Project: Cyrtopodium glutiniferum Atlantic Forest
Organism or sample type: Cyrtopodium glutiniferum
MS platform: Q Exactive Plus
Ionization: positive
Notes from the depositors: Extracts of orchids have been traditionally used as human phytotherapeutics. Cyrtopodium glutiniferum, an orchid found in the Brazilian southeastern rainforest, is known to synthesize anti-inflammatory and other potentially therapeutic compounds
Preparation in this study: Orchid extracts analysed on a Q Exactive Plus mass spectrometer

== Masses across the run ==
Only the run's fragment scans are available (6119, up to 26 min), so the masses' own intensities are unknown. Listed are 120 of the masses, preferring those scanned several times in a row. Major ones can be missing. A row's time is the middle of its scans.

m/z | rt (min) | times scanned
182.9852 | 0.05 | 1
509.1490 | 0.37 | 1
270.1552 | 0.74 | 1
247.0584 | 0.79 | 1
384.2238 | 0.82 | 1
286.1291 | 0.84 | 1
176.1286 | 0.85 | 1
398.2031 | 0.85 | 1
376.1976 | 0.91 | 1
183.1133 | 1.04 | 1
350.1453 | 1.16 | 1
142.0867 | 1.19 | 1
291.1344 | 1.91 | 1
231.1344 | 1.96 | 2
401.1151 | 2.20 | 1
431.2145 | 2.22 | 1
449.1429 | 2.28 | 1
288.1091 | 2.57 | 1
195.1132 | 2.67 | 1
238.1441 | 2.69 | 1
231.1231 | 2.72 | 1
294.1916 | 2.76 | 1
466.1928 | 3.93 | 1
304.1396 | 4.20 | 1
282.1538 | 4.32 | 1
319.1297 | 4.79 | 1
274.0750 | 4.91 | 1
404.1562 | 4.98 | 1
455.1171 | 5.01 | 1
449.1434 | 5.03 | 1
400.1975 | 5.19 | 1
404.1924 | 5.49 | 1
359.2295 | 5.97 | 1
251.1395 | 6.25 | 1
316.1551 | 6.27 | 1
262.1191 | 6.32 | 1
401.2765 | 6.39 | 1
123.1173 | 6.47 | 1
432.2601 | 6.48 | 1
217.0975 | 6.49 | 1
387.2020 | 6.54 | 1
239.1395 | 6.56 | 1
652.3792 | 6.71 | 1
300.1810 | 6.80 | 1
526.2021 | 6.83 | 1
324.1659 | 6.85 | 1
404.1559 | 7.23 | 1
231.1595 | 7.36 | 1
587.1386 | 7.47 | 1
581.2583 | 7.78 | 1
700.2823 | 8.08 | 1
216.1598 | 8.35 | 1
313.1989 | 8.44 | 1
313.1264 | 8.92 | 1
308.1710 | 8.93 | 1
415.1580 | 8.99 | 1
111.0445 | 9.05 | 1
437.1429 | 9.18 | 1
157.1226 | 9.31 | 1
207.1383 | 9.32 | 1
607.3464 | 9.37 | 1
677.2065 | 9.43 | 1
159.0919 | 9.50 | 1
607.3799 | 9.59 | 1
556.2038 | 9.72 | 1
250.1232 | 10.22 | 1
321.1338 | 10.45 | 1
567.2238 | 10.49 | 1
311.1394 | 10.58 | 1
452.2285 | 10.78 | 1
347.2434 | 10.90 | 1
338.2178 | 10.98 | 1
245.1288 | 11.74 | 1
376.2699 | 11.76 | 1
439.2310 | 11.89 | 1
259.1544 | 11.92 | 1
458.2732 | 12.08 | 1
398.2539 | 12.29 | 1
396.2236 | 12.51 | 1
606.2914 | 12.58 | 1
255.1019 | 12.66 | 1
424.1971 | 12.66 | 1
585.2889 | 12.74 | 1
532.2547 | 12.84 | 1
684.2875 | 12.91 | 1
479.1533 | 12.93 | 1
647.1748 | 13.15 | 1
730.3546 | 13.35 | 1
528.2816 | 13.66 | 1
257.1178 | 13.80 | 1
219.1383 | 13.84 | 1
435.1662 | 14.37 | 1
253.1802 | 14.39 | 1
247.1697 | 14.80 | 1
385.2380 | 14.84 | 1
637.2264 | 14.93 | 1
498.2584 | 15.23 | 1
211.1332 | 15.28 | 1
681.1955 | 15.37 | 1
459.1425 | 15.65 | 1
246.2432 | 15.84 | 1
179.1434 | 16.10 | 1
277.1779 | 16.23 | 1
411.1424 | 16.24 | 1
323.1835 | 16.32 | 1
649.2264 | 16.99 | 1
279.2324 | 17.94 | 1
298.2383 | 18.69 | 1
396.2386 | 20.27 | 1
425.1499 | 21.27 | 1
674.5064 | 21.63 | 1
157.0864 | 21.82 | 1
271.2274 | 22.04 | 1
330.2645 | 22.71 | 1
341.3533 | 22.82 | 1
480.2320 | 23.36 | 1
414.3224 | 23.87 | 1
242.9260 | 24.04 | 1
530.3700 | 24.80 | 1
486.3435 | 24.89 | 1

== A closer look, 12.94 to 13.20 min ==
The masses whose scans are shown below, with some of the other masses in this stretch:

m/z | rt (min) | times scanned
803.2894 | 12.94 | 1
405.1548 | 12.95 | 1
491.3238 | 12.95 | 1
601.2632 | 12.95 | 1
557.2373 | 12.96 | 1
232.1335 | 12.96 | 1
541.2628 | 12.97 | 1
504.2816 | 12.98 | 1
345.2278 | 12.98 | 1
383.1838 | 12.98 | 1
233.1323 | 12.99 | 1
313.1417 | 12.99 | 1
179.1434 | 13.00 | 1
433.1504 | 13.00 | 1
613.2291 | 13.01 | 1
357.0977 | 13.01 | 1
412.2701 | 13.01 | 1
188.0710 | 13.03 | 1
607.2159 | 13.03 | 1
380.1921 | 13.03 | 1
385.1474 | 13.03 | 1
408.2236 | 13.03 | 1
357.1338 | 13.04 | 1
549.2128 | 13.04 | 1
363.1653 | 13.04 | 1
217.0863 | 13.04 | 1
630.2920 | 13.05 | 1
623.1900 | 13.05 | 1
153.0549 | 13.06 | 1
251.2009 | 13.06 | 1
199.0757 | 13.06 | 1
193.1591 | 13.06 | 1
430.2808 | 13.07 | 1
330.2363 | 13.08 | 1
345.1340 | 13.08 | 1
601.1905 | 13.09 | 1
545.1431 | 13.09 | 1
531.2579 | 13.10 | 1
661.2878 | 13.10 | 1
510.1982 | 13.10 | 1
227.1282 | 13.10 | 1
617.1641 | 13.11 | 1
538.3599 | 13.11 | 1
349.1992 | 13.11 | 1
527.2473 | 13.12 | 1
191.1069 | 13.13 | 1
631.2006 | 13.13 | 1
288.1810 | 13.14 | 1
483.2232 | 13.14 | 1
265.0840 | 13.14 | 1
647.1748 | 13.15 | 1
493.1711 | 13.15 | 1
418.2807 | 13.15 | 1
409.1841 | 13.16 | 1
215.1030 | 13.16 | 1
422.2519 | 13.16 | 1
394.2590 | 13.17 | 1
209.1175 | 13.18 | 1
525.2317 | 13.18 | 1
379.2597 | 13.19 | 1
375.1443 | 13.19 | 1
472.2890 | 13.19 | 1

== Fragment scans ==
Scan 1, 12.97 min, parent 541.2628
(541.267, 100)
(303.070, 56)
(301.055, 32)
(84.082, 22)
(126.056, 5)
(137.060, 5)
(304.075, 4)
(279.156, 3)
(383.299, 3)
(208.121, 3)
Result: Low-mass fragments fit 126.056 C6H8NO2+, 84.082 C5H10N+.

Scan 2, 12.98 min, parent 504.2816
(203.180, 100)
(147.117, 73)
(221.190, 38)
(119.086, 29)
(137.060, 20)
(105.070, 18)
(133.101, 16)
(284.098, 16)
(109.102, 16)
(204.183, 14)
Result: C24H42NO10+; most likely C24H38O10 as [M+NH4]+. No structure assigned. (p = 0.99). Likely class: Prenol lipids.
Peak assignments: 221.190: C15H25O+; 203.180: C15H23+; 147.117: C11H15+; 137.060: C8H9O2+; 133.101: C10H13+; 119.086: C9H11+; 109.102: C8H13+; 105.070: C8H9+

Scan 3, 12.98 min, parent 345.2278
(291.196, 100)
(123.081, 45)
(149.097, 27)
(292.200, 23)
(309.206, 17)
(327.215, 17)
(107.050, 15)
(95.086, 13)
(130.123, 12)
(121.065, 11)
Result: C18H33O6+; most likely C18H32O6 as [M+H]+. No structure assigned. (p = 0.86).
Structure candidates for C18H32O6 [M+H]+, most likely first: delta14-10-PhytoF, CCC(O)C=CC1OC(C(O)CCCCCCCC(=O)O)CC1O (7%); FA 18:2+4O, CCC(O)C1CC(O)C(C=CC(O)CCCCCCCC(=O)O)O1 (6%); delta10-13-PhytoF, CCC1OC(C(O)C=CC(O)CCCCCCCC(=O)O)CC1O (4%); delta14-9-PhytoF, CCC(O)C=CC(O)C1CC(O)C(CCCCCCCC(=O)O)O1 (4%); other (79%)
Peak assignments: 291.196: C18H27O3+ (3 H2O lost); 149.097: C10H13O+; 123.081: C8H11O+; 121.065: C8H9O+; 107.050: C7H7O+; 95.086: C7H11+

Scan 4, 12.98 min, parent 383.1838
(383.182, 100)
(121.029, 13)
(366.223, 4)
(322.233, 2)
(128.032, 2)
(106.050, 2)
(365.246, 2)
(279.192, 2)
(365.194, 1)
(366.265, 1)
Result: Elutes with scan 3, and the two masses fit one molecule, C18H32O6, as [M+H]+ there and [M+K]+ here. Going by this scan only: Unknown.

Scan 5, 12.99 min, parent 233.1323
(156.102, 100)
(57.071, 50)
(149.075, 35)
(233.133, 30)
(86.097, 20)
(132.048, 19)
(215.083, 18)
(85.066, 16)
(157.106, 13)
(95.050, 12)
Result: C10H21N2O2S+; most likely C10H20N2O2S as [M+H]+. No structure assigned. (p = 0.79).
Structure candidates for C10H20N2O2S [M+H]+, most likely first: CCC(C)C(=O)NCCC(=O)NCCS (in silico) (10%); other (90%)
Peak assignments: 233.133: precursor; 156.102: C8H14NO2+ (C2H7NS lost); 149.075: C5H13N2OS+ (C5H8O lost); 132.048: C5H10NOS+ (C5H11NO lost); 95.050: C6H7O+; 86.097: C5H12N+ (C5H9NO2S lost); 85.066: C5H9O+ (C5H12N2OS lost); 57.071: C4H9+ (C6H12N2O2S lost)

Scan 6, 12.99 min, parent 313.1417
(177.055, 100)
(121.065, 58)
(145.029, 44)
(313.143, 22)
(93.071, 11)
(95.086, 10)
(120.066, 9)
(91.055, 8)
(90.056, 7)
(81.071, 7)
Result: Ranked ion formulas (unconfirmed): C12H26O7P+ 0.43; C17H22NaO4+ 0.11. Low-mass fragments fit 121.065 C8H9O+, 120.066 C4H10NO3+, 95.086 C7H11+, 93.071 C7H9+, 91.055 C7H7+, 90.056 C3H8NO2+, 81.071 C6H9+.

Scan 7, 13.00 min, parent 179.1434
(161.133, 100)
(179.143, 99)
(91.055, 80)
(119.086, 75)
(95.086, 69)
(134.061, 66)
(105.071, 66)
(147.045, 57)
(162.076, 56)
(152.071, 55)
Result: Composition C12H19O+; not identified further. (p = 1.00).
Peak assignments: 179.143: precursor; 161.133: C12H17+ (H2O lost); 119.086: C9H11+ (C3H8O lost); 105.071: C8H9+ (C4H10O lost); 95.086: C7H11+ (C5H8O lost); 91.055: C7H7+ (C5H12O lost)

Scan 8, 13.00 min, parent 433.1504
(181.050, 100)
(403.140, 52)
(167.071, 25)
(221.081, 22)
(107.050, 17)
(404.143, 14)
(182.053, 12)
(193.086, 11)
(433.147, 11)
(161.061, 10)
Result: C22H25O9+; most likely C22H24O9 as [M+H]+. No structure assigned. (p = 0.84).
Structure candidates for C22H24O9 [M+H]+, most likely first: C=C(C(=O)c1cc(OC)c(O)c(OC)c1)C(CO)C(=O)c1cc(OC)c(O)c(OC)c1 (18%); COc1cc(C2OC(=O)C3C(c4cc(OC)c(O)c(OC)c4)OCC23)cc(OC)c1O (in silico) (9%); other (73%)
Peak assignments: 433.147: precursor; 403.140: C21H23O8+ (CH2O lost); 221.081: C12H13O4+; 193.086: C11H13O3+; 181.050: C9H9O4+; 167.071: C9H11O3+; 161.061: C10H9O2+; 107.050: C7H7O+

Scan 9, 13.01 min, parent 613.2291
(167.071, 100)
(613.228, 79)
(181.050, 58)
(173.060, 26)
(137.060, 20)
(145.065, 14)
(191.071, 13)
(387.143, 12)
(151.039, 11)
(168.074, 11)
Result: Tentative composition C32H37O12+. (p = 0.82). Likely class: Furanoid lignans.
Peak assignments: 613.228: precursor; 191.071: C11H11O3+; 181.050: C9H9O4+; 173.060: C11H9O2+; 167.071: C9H11O3+; 151.039: C8H7O3+; 145.065: C10H9O+; 137.060: C8H9O2+

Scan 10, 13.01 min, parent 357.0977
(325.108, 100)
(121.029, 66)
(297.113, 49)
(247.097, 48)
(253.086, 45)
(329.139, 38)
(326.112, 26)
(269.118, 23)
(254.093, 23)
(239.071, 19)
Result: C19H17O7+; most likely C19H16O7 as [M+H]+. No structure assigned.

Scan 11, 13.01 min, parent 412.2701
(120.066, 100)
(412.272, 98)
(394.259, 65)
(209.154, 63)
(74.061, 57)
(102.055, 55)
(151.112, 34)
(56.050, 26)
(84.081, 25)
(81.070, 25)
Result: C22H38NO6+; most likely C22H37NO6 as [M+H]+. No structure assigned. (p = 0.84). Likely class: Carboxylic acids and derivatives.
Peak assignments: 412.272: precursor; 209.154: C13H21O2+; 151.112: C10H15O+; 120.066: C4H10NO3+; 102.055: C4H8NO2+; 84.081: C5H10N+; 81.070: C6H9+; 74.061: C3H8NO+; 56.050: C3H6N+

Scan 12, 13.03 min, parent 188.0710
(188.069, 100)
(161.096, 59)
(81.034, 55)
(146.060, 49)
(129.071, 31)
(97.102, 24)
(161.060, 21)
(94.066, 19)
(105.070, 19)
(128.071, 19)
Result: Losses from the precursor: HCN to 161.060, C2H2O to 146.060. Low-mass fragments fit 129.071 C10H9+, 105.070 C8H9+, 94.066 C6H8N+, 81.034 C5H5O+.

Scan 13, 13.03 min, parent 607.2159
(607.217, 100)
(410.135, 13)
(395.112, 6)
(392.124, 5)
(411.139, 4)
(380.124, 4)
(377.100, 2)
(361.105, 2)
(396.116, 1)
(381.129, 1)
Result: C31H36NaO11+; most likely C31H36O11 as [M+Na]+. No structure assigned. (p = 0.97). Likely class: 2-arylbenzofuran flavonoids.
Structure candidates for C31H36O11 [M+Na]+, most likely first: buddlenol B, COc1cc(C(O)C(CO)Oc2c(OC)cc(C3Oc4c(OC)cc(C=CCO)cc4C3CO)cc2OC)ccc1O (47%); other (53%)
Peak assignments: 607.217: precursor; 410.135: C21H23NaO7+•; 395.112: C20H20NaO7+; 392.124: C21H21NaO6+•; 380.124: C20H21NaO6+•

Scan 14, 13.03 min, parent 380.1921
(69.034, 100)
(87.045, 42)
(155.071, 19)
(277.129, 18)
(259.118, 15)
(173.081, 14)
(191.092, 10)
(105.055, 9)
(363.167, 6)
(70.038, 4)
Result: Likely CC(O)CC(=O)OC(C)CC(=O)OC(C)CC(=O)OC(C)CC(=O)O (C16H26O9, [M+NH4]+). (p = 0.78). Likely class: Carboxylic acids and derivatives.
Structure candidates for C16H26O9 [M+NH4]+, most likely first: CC(O)CC(=O)OC(C)CC(=O)OC(C)CC(=O)OC(C)CC(=O)O (78%); other (22%)
Peak assignments: 363.167: C16H27O9+ (NH3 lost); 277.129: C12H21O7+ (C4H9NO2 lost); 259.118: C12H19O6+ (C4H11NO3 lost); 191.092: C8H15O5+ (C8H15NO4 lost); 173.081: C8H13O4+; 155.071: C8H11O3+; 105.055: C4H9O3+; 87.045: C4H7O2+; 69.034: C4H5O+

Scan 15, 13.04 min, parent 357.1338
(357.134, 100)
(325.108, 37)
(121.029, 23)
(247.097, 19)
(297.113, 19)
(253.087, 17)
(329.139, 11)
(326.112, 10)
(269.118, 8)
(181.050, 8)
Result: Composition C20H21O6+; not identified further. (p = 0.99).
Peak assignments: 357.134: precursor; 329.139: C19H21O5+ (CO lost); 325.108: C19H17O5+ (CH4O lost); 269.118: C17H17O3+ (C3H4O3 lost); 253.087: C16H13O3+ (C4H8O3 lost); 247.097: C14H15O4+ (C6H6O2 lost); 181.050: C9H9O4+ (C11H12O2 lost); 121.029: C7H5O2+

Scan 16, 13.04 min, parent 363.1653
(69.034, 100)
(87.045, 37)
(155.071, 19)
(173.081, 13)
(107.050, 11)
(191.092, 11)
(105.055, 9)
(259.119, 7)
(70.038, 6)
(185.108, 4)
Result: Elutes with scan 14, and the two masses fit one molecule, C16H26O9, as [M+NH4]+ there and [M+H]+ here. Likely CC(O)CC(=O)OC(C)CC(=O)OC(C)CC(=O)OC(C)CC(=O)O (C16H26O9, [M+H]+). (p = 0.71). Likely class: Carboxylic acids and derivatives.
Structure candidates for C16H26O9 [M+H]+, most likely first: CC(O)CC(=O)OC(C)CC(=O)OC(C)CC(=O)OC(C)CC(=O)O (71%); other (29%)
Peak assignments: 259.119: C12H19O6+ (C4H8O3 lost); 191.092: C8H15O5+ (C8H12O4 lost); 173.081: C8H13O4+ (C8H14O5 lost); 155.071: C8H11O3+; 107.050: C7H7O+; 105.055: C4H9O3+; 87.045: C4H7O2+; 69.034: C4H5O+

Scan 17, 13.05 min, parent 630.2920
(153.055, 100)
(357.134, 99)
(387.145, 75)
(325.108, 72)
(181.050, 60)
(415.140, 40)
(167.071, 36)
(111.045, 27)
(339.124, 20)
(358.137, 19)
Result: C33H44NO11+; most likely C33H40O11 as [M+NH4]+. No structure assigned. (p = 0.99).
Peak assignments: 415.140: C22H23O8+; 387.145: C21H23O7+; 339.124: C20H19O5+; 181.050: C9H9O4+; 167.071: C9H11O3+; 153.055: C8H9O3+; 111.045: C6H7O2+

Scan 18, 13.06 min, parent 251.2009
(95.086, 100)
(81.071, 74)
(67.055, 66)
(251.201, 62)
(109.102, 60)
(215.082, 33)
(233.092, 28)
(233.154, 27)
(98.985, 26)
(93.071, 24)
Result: Composition C16H27O2+; not identified further. (p = 1.00).
Peak assignments: 251.201: precursor; 109.102: C8H13+ (C8H14O2 lost); 95.086: C7H11+ (C9H16O2 lost); 93.071: C7H9+ (C9H18O2 lost); 81.071: C6H9+ (C10H18O2 lost); 67.055: C5H7+ (C11H20O2 lost)

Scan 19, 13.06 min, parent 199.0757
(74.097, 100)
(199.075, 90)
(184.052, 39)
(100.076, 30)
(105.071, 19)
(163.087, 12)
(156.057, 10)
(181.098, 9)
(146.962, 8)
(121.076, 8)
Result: Composition C13H11O2+; not identified further. Another ion of the same compound would help confirm this.

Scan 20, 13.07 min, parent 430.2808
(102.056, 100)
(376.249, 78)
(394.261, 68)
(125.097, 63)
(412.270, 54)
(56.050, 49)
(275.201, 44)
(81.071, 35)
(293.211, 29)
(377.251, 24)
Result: C22H40NO7+; most likely C22H39NO7 as [M+H]+. No structure assigned. (p = 0.71).
Peak assignments: 412.270: C22H38NO6+ (H2O lost); 394.261: C22H36NO5+ (2 H2O lost); 376.249: C22H34NO4+ (3 H2O lost); 125.097: C8H13O+; 102.056: C4H8NO2+; 81.071: C6H9+; 56.050: C3H6N+

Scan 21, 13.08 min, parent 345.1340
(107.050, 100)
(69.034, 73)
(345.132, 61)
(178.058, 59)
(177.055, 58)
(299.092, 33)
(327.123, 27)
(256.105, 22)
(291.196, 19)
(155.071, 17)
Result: Low-mass fragments fit 155.071 C8H11O3+, 107.050 C7H7O+, 69.034 C4H5O+.

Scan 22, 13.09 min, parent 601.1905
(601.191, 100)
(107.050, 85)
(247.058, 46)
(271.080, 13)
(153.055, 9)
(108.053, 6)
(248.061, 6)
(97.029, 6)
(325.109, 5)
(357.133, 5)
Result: C28H34NaO13+; most likely C28H34O13 as [M+Na]+. No structure assigned. (p = 0.94). Likely class: Organooxygen compounds.
Peak assignments: 601.191: precursor; 357.133: C18H22NaO6+; 325.109: C19H17O5+; 271.080: C10H16NaO7+; 247.058: C11H12NaO5+; 153.055: C8H9O3+; 107.050: C7H7O+; 97.029: C5H5O2+

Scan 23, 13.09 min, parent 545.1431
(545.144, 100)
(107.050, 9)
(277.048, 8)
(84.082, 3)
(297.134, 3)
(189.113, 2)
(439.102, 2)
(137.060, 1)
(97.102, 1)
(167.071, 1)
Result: Low-mass fragments fit 167.071 C9H11O3+, 107.050 C7H7O+, 97.102 C7H13+, 84.082 C5H10N+.

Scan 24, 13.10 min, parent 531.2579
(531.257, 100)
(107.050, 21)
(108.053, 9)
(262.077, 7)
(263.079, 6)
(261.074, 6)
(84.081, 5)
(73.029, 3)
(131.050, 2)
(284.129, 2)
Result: Low-mass fragments fit 107.050 C7H7O+, 84.081 C5H10N+, 73.029 C3H5O2+.

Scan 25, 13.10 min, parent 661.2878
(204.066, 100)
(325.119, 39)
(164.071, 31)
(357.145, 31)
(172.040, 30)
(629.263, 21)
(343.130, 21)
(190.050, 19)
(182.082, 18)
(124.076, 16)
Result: C35H41N4O9+; most likely C35H40N4O9 as [M+H]+. No structure assigned. (p = 0.96). Likely class: Tetrapyrroles and derivatives.
Peak assignments: 629.263: C34H37N4O8+ (CH4O lost); 325.119: C18H17N2O4+; 204.066: C11H10NO3+; 190.050: C10H8NO3+; 182.082: C9H12NO3+; 172.040: C10H6NO2+; 164.071: C9H10NO2+; 124.076: C7H10NO+

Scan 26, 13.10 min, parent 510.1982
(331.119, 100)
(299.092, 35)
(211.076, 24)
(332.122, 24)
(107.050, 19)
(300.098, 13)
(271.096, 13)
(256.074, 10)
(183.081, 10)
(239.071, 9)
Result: C24H32NO11+; most likely C24H28O11 as [M+NH4]+. No structure assigned. (p = 0.99).
Peak assignments: 331.119: C18H19O6+ (C6H13NO5 lost); 299.092: C17H15O5+; 256.074: C15H12O4+•; 239.071: C15H11O3+; 211.076: C14H11O2+; 183.081: C13H11O+; 107.050: C7H7O+

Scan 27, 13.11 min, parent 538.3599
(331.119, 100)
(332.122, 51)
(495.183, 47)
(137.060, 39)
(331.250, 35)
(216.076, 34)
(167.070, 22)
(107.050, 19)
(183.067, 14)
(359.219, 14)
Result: Low-mass fragments fit 107.050 C7H7O+.

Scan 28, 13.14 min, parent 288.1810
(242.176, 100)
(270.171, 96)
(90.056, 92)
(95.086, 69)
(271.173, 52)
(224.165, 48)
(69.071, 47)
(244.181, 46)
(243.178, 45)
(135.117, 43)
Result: C14H26NO5+; most likely C14H25NO5 as [M+H]+. No structure assigned. (p = 0.97).
Structure candidates for C14H25NO5 [M+H]+, most likely first: CC(NC(=O)CCCCCCCCCC(=O)O)C(=O)O (in silico) (12%); other (88%)
Peak assignments: 270.171: C14H24NO4+ (H2O lost); 242.176: C13H24NO3+ (CH2O2 lost); 224.165: C13H22NO2+ (CH2O2 + H2O lost); 135.117: C10H15+ (C4H11NO5 lost); 95.086: C7H11+ (C7H15NO5 lost); 90.056: C3H8NO2+ (C11H18O3 lost); 69.071: C5H9+

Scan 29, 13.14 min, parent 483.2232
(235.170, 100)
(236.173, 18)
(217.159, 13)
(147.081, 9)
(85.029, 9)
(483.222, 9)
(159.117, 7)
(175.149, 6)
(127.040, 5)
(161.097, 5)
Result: Composition C24H35O10+; not identified further. (p = 0.97). Likely class: Prenol lipids.
Peak assignments: 483.222: precursor; 235.170: C15H23O2+; 217.159: C15H21O+; 175.149: C13H19+; 161.097: C11H13O+; 159.117: C12H15+; 147.081: C10H11O+; 127.040: C6H7O3+; 85.029: C4H5O2+

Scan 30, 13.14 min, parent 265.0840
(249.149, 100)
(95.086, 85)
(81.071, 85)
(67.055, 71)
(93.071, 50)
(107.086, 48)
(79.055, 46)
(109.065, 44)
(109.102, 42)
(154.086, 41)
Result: Low-mass fragments fit 109.102 C8H13+, 109.065 C7H9O+, 107.086 C8H11+, 95.086 C7H11+, 93.071 C7H9+, 81.071 C6H9+, 79.055 C6H7+.

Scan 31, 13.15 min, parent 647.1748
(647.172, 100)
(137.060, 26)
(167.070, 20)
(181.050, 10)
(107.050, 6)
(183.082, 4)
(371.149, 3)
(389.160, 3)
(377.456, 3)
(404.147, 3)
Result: Low-mass fragments fit 137.060 C8H9O2+, 107.050 C7H7O+.

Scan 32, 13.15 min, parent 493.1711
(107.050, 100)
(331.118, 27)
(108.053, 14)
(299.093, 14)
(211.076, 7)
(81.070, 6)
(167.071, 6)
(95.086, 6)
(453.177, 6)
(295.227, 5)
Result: Elutes with scan 26, and together they fit one molecule, C24H28O11, as [M+NH4]+ there and [M+H]+ here. So this ion is probably C24H29O11+.
Peak assignments: 299.093: C17H15O5+ (C7H14O6 lost); 211.076: C14H11O2+; 167.071: C9H11O3+; 107.050: C7H7O+; 95.086: C7H11+; 81.070: C6H9+

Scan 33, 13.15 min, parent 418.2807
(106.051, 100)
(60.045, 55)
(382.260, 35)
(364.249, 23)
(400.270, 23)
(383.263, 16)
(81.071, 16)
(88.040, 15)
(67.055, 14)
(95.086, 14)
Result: C21H40NO7+; most likely C21H39NO7 as [M+H]+. No structure assigned. (p = 0.97). Likely class: Carboxylic acids and derivatives.
Peak assignments: 400.270: C21H38NO6+ (H2O lost); 106.051: C3H8NO3+; 95.086: C7H11+; 88.040: C3H6NO2+; 81.071: C6H9+; 67.055: C5H7+; 60.045: C2H6NO+

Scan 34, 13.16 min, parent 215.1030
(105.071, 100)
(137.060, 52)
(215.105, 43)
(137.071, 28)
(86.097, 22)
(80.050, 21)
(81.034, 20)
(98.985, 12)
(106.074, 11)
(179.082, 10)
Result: C9H15N2O4+; most likely C9H14N2O4 as [M+H]+. No structure assigned. (p = 0.80).
Peak assignments: 215.105: precursor; 179.082: C9H11N2O2+ (2 H2O lost); 137.071: C7H9N2O+ (C2H6O3 lost); 137.060: C8H9O2+ (CH6N2O2 lost); 105.071: C8H9+ (CH6N2O4 lost); 86.097: C5H12N+ (C4H3NO4 lost); 81.034: C5H5O+ (C4H10N2O3 lost); 80.050: C5H6N+ (C4H9NO4 lost)

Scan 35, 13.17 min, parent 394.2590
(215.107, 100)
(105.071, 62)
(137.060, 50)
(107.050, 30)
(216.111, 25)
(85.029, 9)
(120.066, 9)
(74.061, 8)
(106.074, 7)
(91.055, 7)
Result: Tentative composition C22H36NO5+. (p = 0.79).
Peak assignments: 215.107: C14H15O2+; 137.060: C8H9O2+; 120.066: C4H10NO3+; 107.050: C7H7O+; 105.071: C8H9+; 91.055: C7H7+; 85.029: C4H5O2+; 74.061: C3H8NO+

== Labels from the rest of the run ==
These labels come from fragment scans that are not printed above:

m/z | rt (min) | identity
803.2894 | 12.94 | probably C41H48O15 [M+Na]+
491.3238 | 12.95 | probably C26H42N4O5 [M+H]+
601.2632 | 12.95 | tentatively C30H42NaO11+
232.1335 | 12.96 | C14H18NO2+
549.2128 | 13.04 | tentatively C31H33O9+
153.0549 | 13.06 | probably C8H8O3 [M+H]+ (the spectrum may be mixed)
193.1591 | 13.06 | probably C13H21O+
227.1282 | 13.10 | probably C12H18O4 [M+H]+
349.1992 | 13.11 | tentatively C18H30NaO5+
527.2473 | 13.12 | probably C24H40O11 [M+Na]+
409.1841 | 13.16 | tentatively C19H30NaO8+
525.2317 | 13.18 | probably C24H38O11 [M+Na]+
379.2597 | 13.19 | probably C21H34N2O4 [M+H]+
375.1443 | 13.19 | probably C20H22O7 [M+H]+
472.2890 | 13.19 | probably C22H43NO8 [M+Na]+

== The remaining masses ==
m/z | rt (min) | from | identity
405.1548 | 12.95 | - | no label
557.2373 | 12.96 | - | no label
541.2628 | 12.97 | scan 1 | no label
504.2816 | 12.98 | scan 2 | probably C24H38O10 [M+NH4]+
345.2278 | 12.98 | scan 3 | probably C18H32O6 [M+H]+
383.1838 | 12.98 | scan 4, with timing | probably [M+K]+ of the molecule that gives 345.2278 (C18H32O6)
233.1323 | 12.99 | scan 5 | probably C10H20N2O2S [M+H]+
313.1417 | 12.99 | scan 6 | no label
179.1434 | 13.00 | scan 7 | C12H19O+
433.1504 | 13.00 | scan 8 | probably C22H24O9 [M+H]+
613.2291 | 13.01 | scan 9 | tentatively C32H37O12+
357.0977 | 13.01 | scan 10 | probably C19H16O7 [M+H]+
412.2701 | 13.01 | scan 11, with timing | probably [M+H-H2O]+ of the molecule that gives 430.2808 (C22H39NO7)
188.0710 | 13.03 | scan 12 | no label
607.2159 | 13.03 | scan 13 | probably C31H36O11 [M+Na]+
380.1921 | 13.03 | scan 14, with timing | probably [M+NH4]+ of the molecule that gives 363.1653 (C16H26O9)
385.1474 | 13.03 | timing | probably [M+Na]+ of the molecule that gives 363.1653 (C16H26O9)
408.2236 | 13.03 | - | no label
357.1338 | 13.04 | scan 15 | C20H21O6+
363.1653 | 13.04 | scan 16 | likely CC(O)CC(=O)OC(C)CC(=O)OC(C)CC(=O)OC(C)CC(=O)O, C16H26O9 [M+H]+
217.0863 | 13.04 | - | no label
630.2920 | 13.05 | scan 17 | probably C33H40O11 [M+NH4]+
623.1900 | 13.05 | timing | probably [M+K]+ of the molecule that gives 607.2159 (C31H36O11)
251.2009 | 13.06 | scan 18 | C16H27O2+
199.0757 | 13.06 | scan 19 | probably C13H11O2+
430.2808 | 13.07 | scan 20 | probably C22H39NO7 [M+H]+
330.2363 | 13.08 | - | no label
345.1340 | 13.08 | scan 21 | no label
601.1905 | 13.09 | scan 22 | probably C28H34O13 [M+Na]+
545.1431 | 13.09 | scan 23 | no label
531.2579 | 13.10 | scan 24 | no label
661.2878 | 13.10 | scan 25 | probably C35H40N4O9 [M+H]+
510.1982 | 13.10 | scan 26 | probably C24H28O11 [M+NH4]+
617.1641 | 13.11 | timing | probably [M+K]+ of the molecule that gives 601.1905 (C28H34O13)
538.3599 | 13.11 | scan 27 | no label
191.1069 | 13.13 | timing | probably [M+H-2H2O]+ of the molecule that gives 227.1282 (C12H18O4)
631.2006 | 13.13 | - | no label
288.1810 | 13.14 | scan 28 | probably C14H25NO5 [M+H]+
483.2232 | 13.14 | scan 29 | C24H35O10+
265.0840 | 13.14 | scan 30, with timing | probably [M+K]+ of the molecule that gives 227.1282 (C12H18O4)
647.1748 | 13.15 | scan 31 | no label
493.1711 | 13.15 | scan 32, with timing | probably [M+H]+ of the molecule that gives 510.1982 (C24H28O11)
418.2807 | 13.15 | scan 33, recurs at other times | probably C21H39NO7 [M+H]+ (perhaps background, or a peak's tail)
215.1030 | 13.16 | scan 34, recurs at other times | probably C9H14N2O4 [M+H]+ (perhaps background, or a peak's tail)
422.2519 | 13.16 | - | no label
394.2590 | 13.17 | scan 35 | tentatively C22H36NO5+
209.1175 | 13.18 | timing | probably [M+H-H2O]+ of the molecule that gives 227.1282 (C12H18O4)

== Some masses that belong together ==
- At 12.98 min, 2 masses probably come from one molecule, C18H32O6: 345.2278 [M+H]+ and 383.1838 [M+K]+.
- At 13.03 min, 2 masses probably come from one molecule, C31H36O11: 607.2159 [M+Na]+ and 623.1900 [M+K]+.
- At 13.04 min, 3 masses probably come from one molecule, likely CC(O)CC(=O)OC(C)CC(=O)OC(C)CC(=O)OC(C)CC(=O)O (C16H26O9): 363.1653 [M+H]+, 385.1474 [M+Na]+ and 380.1921 [M+NH4]+.
- At 13.07 min, 2 masses probably come from one molecule, C22H39NO7: 430.2808 [M+H]+ and 412.2701 [M+H-H2O]+.
- At 13.09 min, 2 masses probably come from one molecule, C28H34O13: 601.1905 [M+Na]+ and 617.1641 [M+K]+.
- At 13.10 min, 2 masses probably come from one molecule, C24H28O11: 510.1982 [M+NH4]+ and 493.1711 [M+H]+.
- At 13.10 min, 4 masses probably come from one molecule, C12H18O4: 227.1282 [M+H]+, 265.0840 [M+K]+, 209.1175 [M+H-H2O]+ and 191.1069 [M+H-2H2O]+.